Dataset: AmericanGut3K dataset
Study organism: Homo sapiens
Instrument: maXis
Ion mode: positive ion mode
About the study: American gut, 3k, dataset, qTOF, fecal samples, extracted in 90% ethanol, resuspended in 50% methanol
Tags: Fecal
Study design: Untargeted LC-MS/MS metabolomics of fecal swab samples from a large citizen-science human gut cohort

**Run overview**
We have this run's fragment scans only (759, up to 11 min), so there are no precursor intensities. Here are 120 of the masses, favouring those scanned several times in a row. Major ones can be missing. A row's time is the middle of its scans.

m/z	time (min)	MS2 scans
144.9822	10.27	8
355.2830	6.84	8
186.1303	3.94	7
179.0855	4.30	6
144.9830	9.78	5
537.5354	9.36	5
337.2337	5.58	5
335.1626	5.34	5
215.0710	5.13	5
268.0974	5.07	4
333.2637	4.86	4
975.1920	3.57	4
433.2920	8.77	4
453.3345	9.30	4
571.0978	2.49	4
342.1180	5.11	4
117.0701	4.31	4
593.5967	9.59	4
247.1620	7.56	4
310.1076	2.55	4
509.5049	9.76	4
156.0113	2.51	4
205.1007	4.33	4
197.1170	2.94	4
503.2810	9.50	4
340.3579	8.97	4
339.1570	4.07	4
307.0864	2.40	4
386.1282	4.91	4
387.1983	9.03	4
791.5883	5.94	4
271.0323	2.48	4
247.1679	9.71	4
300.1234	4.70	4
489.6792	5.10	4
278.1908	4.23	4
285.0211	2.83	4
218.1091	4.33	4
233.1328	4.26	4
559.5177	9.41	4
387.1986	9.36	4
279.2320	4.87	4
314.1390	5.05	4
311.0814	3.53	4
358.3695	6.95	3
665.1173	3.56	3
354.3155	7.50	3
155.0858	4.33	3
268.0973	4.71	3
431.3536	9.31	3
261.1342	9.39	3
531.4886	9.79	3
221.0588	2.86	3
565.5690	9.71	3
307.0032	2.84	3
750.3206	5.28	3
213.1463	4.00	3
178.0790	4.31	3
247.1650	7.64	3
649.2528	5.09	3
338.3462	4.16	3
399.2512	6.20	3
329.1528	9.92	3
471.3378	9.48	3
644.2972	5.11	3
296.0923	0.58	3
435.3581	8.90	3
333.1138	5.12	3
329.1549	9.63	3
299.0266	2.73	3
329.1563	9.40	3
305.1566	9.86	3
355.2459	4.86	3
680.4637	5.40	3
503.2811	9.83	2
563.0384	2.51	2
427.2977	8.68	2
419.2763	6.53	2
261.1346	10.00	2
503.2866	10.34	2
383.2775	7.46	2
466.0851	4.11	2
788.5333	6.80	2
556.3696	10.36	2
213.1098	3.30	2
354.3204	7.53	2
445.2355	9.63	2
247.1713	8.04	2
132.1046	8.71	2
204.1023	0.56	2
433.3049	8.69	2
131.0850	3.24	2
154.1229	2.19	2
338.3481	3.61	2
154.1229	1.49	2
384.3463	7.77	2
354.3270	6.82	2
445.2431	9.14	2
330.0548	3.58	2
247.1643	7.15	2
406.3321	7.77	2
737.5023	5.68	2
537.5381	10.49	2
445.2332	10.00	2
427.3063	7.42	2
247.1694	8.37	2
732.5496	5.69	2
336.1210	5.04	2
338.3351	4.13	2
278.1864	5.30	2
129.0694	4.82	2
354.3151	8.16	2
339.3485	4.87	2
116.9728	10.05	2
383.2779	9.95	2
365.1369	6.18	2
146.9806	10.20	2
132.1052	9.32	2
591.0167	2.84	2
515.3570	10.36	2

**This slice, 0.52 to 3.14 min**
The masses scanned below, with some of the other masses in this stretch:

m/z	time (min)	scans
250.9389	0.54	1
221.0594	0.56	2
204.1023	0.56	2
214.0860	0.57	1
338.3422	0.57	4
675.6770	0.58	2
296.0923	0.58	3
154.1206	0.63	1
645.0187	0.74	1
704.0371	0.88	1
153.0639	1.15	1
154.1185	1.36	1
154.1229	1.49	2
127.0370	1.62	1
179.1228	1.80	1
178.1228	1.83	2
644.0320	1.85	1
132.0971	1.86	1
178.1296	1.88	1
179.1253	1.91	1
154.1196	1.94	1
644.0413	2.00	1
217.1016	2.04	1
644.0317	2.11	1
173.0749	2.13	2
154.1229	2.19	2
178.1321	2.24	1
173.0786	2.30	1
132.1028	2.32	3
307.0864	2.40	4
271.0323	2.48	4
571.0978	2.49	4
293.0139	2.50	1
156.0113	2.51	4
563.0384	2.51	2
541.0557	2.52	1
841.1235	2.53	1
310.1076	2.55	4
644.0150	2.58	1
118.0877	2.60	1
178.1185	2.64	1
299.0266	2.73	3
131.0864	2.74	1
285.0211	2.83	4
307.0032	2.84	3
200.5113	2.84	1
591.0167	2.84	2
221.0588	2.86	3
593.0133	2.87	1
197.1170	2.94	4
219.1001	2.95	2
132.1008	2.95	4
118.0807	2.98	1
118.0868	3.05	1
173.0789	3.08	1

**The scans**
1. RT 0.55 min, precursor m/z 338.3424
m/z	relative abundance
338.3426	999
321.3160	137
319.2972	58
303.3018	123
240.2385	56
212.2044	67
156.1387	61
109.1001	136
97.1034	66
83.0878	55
Probably FA 22:1 amide, C22H43NO, as [M+H]+.

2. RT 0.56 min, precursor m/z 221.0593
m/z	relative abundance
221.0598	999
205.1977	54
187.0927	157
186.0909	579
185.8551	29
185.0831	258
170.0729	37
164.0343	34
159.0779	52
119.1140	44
Ion formula probably C10H10ClN4+. This spectrum alone may not be enough to confirm it.

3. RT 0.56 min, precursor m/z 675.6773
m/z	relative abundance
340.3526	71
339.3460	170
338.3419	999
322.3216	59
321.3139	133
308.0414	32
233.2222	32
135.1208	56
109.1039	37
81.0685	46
Ion formula probably C44H87N2O2+. Estimated probability 0.60.
Fragment ions: 338.3419 C22H44NO+; 321.3139 C22H41O+

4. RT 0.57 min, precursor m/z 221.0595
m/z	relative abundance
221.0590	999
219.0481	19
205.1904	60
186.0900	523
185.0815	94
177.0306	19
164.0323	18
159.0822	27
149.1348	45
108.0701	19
Ion formula probably C10H10ClN4+. This spectrum alone may not be enough to confirm it. Estimated probability 0.71.
Fragment ions: 221.0590 C10H10ClN4+ (precursor); 186.0900 C10H10N4+•; 185.0815 C10H9N4+ loss of HCl
Chance of each structure for C10H9ClN4 [M+H]+: 4-N-(6-chloropyridazin-3-yl)benzene-1,4-diamine, Nc1ccc(Nc2ccc(Cl)nn2)cc1, p=18%; 4-N-(5-chloropyrimidin-2-yl)benzene-1,4-diamine, Nc1ccc(Nc2ncc(Cl)cn2)cc1, p=3%; other, p=79%

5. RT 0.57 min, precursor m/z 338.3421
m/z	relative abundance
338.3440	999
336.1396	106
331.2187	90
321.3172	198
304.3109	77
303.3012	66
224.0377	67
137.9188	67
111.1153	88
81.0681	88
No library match. No formula scored well.

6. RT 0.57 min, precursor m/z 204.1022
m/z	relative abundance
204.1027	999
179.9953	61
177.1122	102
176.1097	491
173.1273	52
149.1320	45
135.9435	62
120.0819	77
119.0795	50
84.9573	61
Ion formula probably C12H14NO2+. A better scan would help confirm this.

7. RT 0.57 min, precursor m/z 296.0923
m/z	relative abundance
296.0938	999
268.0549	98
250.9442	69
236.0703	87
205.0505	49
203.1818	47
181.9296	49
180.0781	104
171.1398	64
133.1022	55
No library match. No formula scored well. Losses from the precursor: C2H4O2 to 236.0703.

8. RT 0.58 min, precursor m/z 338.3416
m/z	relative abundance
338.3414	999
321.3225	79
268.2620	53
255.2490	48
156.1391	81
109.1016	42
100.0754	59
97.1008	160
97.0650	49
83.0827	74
Ion formula probably C22H44NO+.

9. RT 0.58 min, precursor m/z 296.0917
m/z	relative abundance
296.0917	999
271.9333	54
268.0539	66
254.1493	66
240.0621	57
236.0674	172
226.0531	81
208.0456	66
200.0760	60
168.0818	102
Ion formula probably C17H14NO4+.

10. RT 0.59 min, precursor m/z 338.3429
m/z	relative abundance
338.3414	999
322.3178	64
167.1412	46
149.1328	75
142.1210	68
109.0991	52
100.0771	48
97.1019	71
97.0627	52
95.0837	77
The ion is C22H44NO+. A better scan would help confirm this.

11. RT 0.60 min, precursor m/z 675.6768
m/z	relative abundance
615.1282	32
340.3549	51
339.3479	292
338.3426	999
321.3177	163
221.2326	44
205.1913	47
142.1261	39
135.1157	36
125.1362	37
Ion formula probably C44H87N2O2+. Estimated probability 0.59.
Fragment ions: 340.3549 C22H46NO+; 338.3426 C22H44NO+; 205.1913 C10H25N2O2+

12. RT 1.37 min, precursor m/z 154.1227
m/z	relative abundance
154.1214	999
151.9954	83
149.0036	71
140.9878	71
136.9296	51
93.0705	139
The ion is C9H16NO+.

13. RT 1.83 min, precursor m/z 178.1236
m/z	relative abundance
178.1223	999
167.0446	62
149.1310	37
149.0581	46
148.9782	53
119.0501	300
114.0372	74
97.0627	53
The ion is C11H16NO+. A better scan would help confirm this.

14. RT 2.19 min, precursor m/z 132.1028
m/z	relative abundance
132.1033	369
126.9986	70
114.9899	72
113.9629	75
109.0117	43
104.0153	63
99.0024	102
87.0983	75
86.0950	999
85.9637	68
Ion formula probably C6H14NO2+. A better scan would help confirm this.

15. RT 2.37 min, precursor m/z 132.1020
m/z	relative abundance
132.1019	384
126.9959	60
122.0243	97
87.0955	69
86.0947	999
The ion is C6H14NO2+. A better scan would help confirm this.

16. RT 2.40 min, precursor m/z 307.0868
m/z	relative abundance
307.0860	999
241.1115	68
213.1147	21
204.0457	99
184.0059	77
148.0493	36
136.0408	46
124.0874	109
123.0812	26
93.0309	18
[M+H]+ of C13H14N4O3S; best candidate, uncertain: Cc1cc(C)nc(NS(=O)(=O)c2ccc(NC=O)cc2)n1. Estimated probability 0.70. Likely class: Benzene and substituted derivatives.
Fragment ions: 307.0860 C13H15N4O3S+ (precursor); 204.0457 C9H8N4S+•; 184.0059 C7H6NO3S+; 148.0493 C7H6N3O+; 124.0874 C6H10N3+; 123.0812 C8H11O+
Chance of each structure for C13H14N4O3S [M+H]+: Cc1cc(C)nc(NS(=O)(=O)c2ccc(NC=O)cc2)n1, p=70%; other, p=30%

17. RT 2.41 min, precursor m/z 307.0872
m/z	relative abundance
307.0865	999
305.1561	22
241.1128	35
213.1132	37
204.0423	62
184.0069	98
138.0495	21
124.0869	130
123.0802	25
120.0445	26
[M+H]+ of C13H14N4O3S; best candidate, uncertain: Cc1cc(C)nc(NS(=O)(=O)c2ccc(NC=O)cc2)n1. Estimated probability 0.69. Likely class: Benzene and substituted derivatives.
Fragment ions: 307.0865 C13H15N4O3S+ (precursor); 213.1132 C12H13N4+ loss of CH2O3S; 184.0069 C7H6NO3S+; 138.0495 C8H10S+•; 124.0869 C6H10N3+; 123.0802 C8H11O+; 120.0445 C7H6NO+
Chance of each structure for C13H14N4O3S [M+H]+: Cc1cc(C)nc(NS(=O)(=O)c2ccc(NC=O)cc2)n1, p=69%; other, p=31%

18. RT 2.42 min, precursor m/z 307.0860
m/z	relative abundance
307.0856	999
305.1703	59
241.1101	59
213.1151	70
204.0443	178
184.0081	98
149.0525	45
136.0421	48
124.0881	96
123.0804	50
C13H15N4O3S+; most likely C13H14N4O3S as [M+H]+. No structure assigned.

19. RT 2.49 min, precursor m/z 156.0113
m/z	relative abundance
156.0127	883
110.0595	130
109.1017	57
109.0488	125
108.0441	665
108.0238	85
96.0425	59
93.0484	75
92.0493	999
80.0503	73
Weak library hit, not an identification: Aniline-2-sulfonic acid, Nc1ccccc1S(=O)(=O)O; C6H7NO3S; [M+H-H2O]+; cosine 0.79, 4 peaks. Formula candidates: C6H6NO2S+ 0.89. If C6H6NO2S+: fragments: 108.0441 C6H6NO+, 92.0493 C6H6N+, 80.0503 C5H6N+.

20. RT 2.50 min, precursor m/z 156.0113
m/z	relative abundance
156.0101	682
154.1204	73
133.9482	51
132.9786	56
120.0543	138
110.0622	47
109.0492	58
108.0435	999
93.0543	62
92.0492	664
Likely Sulfanilic acid, Nc1ccc(S(=O)(=O)O)cc1 (C6H7NO3S, [M+H-H2O]+). Estimated probability 0.85.
Fragment ions: 156.0101 C6H6NO2S+ (precursor); 108.0435 C6H6NO+ loss of OS; 92.0492 C6H6N+ (piece *c1ccc(N)cc1)
Chance of each structure for C6H7NO3S [M+H-H2O]+: Sulfanilic acid, Nc1ccc(S(=O)(=O)O)cc1, p=85%; other, p=15%

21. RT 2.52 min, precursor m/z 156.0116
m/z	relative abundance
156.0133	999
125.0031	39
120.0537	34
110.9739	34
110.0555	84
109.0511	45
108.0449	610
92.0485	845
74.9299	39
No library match. Formula candidates: C6H6NO2S+ 0.91. If C6H6NO2S+: assigned ions: 108.0449 C6H6NO+, 92.0485 C6H6N+.

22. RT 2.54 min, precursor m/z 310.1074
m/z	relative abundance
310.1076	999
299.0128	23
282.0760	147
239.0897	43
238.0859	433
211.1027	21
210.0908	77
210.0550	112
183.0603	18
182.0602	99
Ion formula probably C18H16NO4+. Estimated probability 0.58.
Fragment ions: 310.1076 C18H16NO4+ (precursor); 282.0760 C16H12NO4+ loss of C2H4; 238.0859 C15H12NO2+ loss of C3H4O2; 210.0908 C14H12NO+; 210.0550 C13H8NO2+; 182.0602 C12H8NO+

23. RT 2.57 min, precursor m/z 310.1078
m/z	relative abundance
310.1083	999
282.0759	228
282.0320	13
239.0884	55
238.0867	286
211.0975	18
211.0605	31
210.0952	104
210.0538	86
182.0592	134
Ion formula probably C18H16NO4+. Estimated probability 0.58.
Fragment ions: 310.1083 C18H16NO4+ (precursor); 282.0759 C16H12NO4+ loss of C2H4; 238.0867 C15H12NO2+ loss of C3H4O2; 210.0538 C13H8NO2+; 182.0592 C12H8NO+

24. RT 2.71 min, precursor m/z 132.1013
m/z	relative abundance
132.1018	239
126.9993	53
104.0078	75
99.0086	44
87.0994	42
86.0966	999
C6H14NO2+; most likely C6H13NO2 as [M+H]+. No structure assigned. Estimated probability 0.93. Likely class: Carboxylic acids and derivatives.
Fragment ions: 132.1018 C6H14NO2+ (precursor); 86.0966 C5H12N+ loss of CH2O2
Chance of each structure for C6H13NO2 [M+H]+: Leucine, CC(C)CC(N)C(=O)O, p=30%; other, p=70%

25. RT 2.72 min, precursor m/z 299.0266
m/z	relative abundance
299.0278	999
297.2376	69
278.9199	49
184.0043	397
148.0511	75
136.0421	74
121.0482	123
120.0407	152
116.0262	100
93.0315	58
C10H11N4O3S2+; most likely C10H10N4O3S2 as [M+H]+. No structure assigned. Estimated probability 0.93.
Fragment ions: 299.0278 C10H11N4O3S2+ (precursor); 184.0043 C5H4N4O2S+•; 148.0511 C7H6N3O+; 93.0315 C4H3N3+•
Chance of each structure for C10H10N4O3S2 [M+H]+: Cc1nnc(NS(=O)(=O)c2ccc(NC=O)cc2)s1 (in silico), p=11%; 4-[(5-methyl-1,3,4-thiadiazol-2-yl)sulfamoyl]benzamide, Cc1nnc(NS(=O)(=O)c2ccc(C(N)=O)cc2)s1, p=3%; other, p=86%

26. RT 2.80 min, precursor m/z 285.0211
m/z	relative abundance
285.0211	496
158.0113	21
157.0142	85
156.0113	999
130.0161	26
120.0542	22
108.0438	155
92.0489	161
Sulfachloropyridazine, Nc1ccc(S(=O)(=O)Nc2ccc(Cl)nn2)cc1; C10H9ClN4O2S, [M+H]+. No standard was run. Estimated probability 0.91. Likely class: Benzene and substituted derivatives.
Fragment ions: 285.0211 C10H10ClN4O2S+ (precursor); 156.0113 C6H6NO2S+ (piece *S(=O)(=O)c1ccc(N)cc1); 108.0438 C6H6NO+; 92.0489 C6H6N+ (piece *c1ccc(N)cc1)
Chance of each structure for C10H9ClN4O2S [M+H]+: Sulfachloropyridazine, Nc1ccc(S(=O)(=O)Nc2ccc(Cl)nn2)cc1, p=91%; Sulfaclozine, Nc1ccc(S(=O)(=O)Nc2cncc(Cl)n2)cc1, p=4%; other, p=5%

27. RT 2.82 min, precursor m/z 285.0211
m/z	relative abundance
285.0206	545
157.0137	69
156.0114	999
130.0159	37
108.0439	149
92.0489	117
Sulfachloropyridazine, Nc1ccc(S(=O)(=O)Nc2ccc(Cl)nn2)cc1; C10H9ClN4O2S, [M+H]+. No standard was run. Estimated probability 0.91. Likely class: Benzene and substituted derivatives.
Fragment ions: 285.0206 C10H10ClN4O2S+ (precursor); 156.0114 C6H6NO2S+ (piece *S(=O)(=O)c1ccc(N)cc1); 108.0439 C6H6NO+; 92.0489 C6H6N+ (piece *c1ccc(N)cc1)
Chance of each structure for C10H9ClN4O2S [M+H]+: Sulfachloropyridazine, Nc1ccc(S(=O)(=O)Nc2ccc(Cl)nn2)cc1, p=91%; Sulfaclozine, Nc1ccc(S(=O)(=O)Nc2cncc(Cl)n2)cc1, p=4%; other, p=5%

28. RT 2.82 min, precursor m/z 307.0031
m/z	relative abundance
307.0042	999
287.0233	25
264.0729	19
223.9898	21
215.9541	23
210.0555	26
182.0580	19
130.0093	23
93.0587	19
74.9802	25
Elutes with scan 26, and the two masses fit one molecule, C10H9ClN4O2S, as [M+H]+ there and [M+Na]+ here. The ion is then C10H9ClN4NaO2S+.

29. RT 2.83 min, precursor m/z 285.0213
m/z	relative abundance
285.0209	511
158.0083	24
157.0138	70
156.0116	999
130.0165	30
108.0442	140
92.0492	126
Putatively Sulfachloropyridazine (C10H9ClN4O2S, [M+H]+): Nc1ccc(S(=O)(=O)Nc2ccc(Cl)nn2)cc1 Could also be Sulfaclozine (Nc1ccc(S(=O)(=O)Nc2cncc(Cl)n2)cc1). Belongs to Benzenoids > Benzene and substituted derivatives.
Fragment ions: 285.0209 C10H10ClN4O2S+ (precursor); 156.0116 C6H6NO2S+; 130.0165 C4H5ClN3+; 108.0442 C6H6NO+; 92.0492 C6H6N+

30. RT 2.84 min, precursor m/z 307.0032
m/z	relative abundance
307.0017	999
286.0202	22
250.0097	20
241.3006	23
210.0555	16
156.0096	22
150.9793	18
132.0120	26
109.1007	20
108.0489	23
Appears at about the same time as scan 26, and the two masses fit one molecule, C10H9ClN4O2S, as [M+H]+ there and [M+Na]+ here. That would make the ion C10H9ClN4NaO2S+.

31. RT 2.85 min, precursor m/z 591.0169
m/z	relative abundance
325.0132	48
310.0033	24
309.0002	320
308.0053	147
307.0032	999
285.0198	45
Elutes with scan 26, and the two masses fit one molecule, C10H9ClN4O2S, as [M+H]+ there and [2M+Na]+ here. That would make the ion C20H18Cl2N8NaO4S2+.

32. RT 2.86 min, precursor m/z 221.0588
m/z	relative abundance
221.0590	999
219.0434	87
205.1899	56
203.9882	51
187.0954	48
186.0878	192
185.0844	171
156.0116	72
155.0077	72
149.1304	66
The ion is C10H10ClN4+. A better scan would help confirm this.

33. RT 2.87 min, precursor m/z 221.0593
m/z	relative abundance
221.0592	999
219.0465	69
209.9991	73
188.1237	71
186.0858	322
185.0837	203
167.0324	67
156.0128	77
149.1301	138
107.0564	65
The ion is C10H10ClN4+. A better scan would help confirm this.

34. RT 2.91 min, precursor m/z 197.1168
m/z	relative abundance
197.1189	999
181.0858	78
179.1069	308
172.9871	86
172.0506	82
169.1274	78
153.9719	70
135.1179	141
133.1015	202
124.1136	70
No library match. No formula scored well. Losses from the precursor: H2O to 179.1069, CH2O2 + H2O to 133.1015. Low-mass fragments fit 133.1015 C10H13+.

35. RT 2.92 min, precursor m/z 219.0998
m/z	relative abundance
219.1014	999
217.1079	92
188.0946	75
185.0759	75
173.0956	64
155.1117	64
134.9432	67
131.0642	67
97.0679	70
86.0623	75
Ion formula probably C13H15O3+. A better scan would help confirm this.

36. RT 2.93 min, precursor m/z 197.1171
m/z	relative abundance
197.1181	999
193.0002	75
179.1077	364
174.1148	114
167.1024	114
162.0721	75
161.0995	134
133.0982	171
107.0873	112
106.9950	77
The ion is C11H17O3+.

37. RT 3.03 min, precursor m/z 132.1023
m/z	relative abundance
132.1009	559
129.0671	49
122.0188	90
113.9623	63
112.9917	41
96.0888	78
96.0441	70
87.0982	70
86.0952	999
The ion is C6H14NO2+. A better scan would help confirm this.

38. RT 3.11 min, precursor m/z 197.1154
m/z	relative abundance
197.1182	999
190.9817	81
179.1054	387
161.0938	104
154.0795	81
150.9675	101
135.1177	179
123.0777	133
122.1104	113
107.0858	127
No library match. No formula scored well. Losses from the precursor: H2O to 179.1054, 2 H2O to 161.0938.

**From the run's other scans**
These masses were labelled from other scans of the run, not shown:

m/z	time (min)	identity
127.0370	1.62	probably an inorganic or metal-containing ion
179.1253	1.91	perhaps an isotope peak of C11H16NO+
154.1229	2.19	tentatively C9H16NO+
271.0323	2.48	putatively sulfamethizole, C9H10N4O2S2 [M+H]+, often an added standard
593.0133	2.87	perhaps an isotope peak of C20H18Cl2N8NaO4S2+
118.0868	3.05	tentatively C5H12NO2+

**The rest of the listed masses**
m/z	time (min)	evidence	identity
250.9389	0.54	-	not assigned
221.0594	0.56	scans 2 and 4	tentatively C10H10ClN4+
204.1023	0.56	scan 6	tentatively C12H14NO2+
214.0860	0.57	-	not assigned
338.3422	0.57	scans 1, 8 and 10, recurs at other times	likely FA 22:1 amide, C22H43NO [M+H]+, usually a lab contaminant (perhaps background, or a peak's tail)
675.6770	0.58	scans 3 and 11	tentatively C44H87N2O2+
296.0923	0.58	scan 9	tentatively C17H14NO4+
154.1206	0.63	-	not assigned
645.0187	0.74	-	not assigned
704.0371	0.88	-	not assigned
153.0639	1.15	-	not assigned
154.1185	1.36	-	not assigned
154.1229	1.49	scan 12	probably C9H16NO+
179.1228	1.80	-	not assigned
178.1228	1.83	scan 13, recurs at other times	probably C11H16NO+ (perhaps background, or a peak's tail)
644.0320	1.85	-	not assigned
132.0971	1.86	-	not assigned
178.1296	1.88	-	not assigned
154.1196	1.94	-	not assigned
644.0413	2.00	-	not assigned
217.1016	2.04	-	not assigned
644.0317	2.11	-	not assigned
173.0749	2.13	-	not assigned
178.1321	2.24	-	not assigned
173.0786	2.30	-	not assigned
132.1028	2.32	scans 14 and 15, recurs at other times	tentatively C6H14NO2+ (perhaps background, or a peak's tail)
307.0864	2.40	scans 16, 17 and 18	tentatively Cc1cc(C)nc(NS(=O)(=O)c2ccc(NC=O)cc2)n1, C13H14N4O3S [M+H]+
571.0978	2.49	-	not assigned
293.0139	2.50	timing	probably [M+Na]+ of the molecule that gives 271.0323 (putatively sulfamethizole), often an added standard
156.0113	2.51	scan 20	likely Sulfanilic acid, C6H7NO3S [M+H-H2O]+, usually a lab contaminant
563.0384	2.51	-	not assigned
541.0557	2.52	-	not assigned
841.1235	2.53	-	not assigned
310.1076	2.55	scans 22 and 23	tentatively C18H16NO4+
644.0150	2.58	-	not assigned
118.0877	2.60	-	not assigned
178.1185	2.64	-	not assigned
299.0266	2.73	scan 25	probably C10H10N4O3S2 [M+H]+
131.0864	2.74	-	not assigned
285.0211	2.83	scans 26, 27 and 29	Sulfachloropyridazine, C10H9ClN4O2S [M+H]+, often an added standard
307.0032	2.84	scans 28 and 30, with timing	probably [M+Na]+ of the molecule that gives 285.0211 (Sulfachloropyridazine), often an added standard
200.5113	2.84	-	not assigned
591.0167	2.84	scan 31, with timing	probably [2M+Na]+ of the molecule that gives 285.0211 (Sulfachloropyridazine), often an added standard
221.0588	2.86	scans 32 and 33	probably C10H10ClN4+
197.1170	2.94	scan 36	probably C11H17O3+
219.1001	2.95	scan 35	tentatively C13H15O3+
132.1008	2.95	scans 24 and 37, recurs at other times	probably C6H13NO2 [M+H]+ (perhaps background, or a peak's tail)
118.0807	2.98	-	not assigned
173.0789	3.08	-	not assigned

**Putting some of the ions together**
- At 2.48 min, 2 masses probably come from one molecule, putatively sulfamethizole (C9H10N4O2S2), often an added standard: 271.0323 [M+H]+ and 293.0139 [M+Na]+.
- At 2.83 min, 3 masses probably come from one molecule, Sulfachloropyridazine (C10H9ClN4O2S), often an added standard: 285.0211 [M+H]+, 307.0032 [M+Na]+ and 591.0167 [2M+Na]+.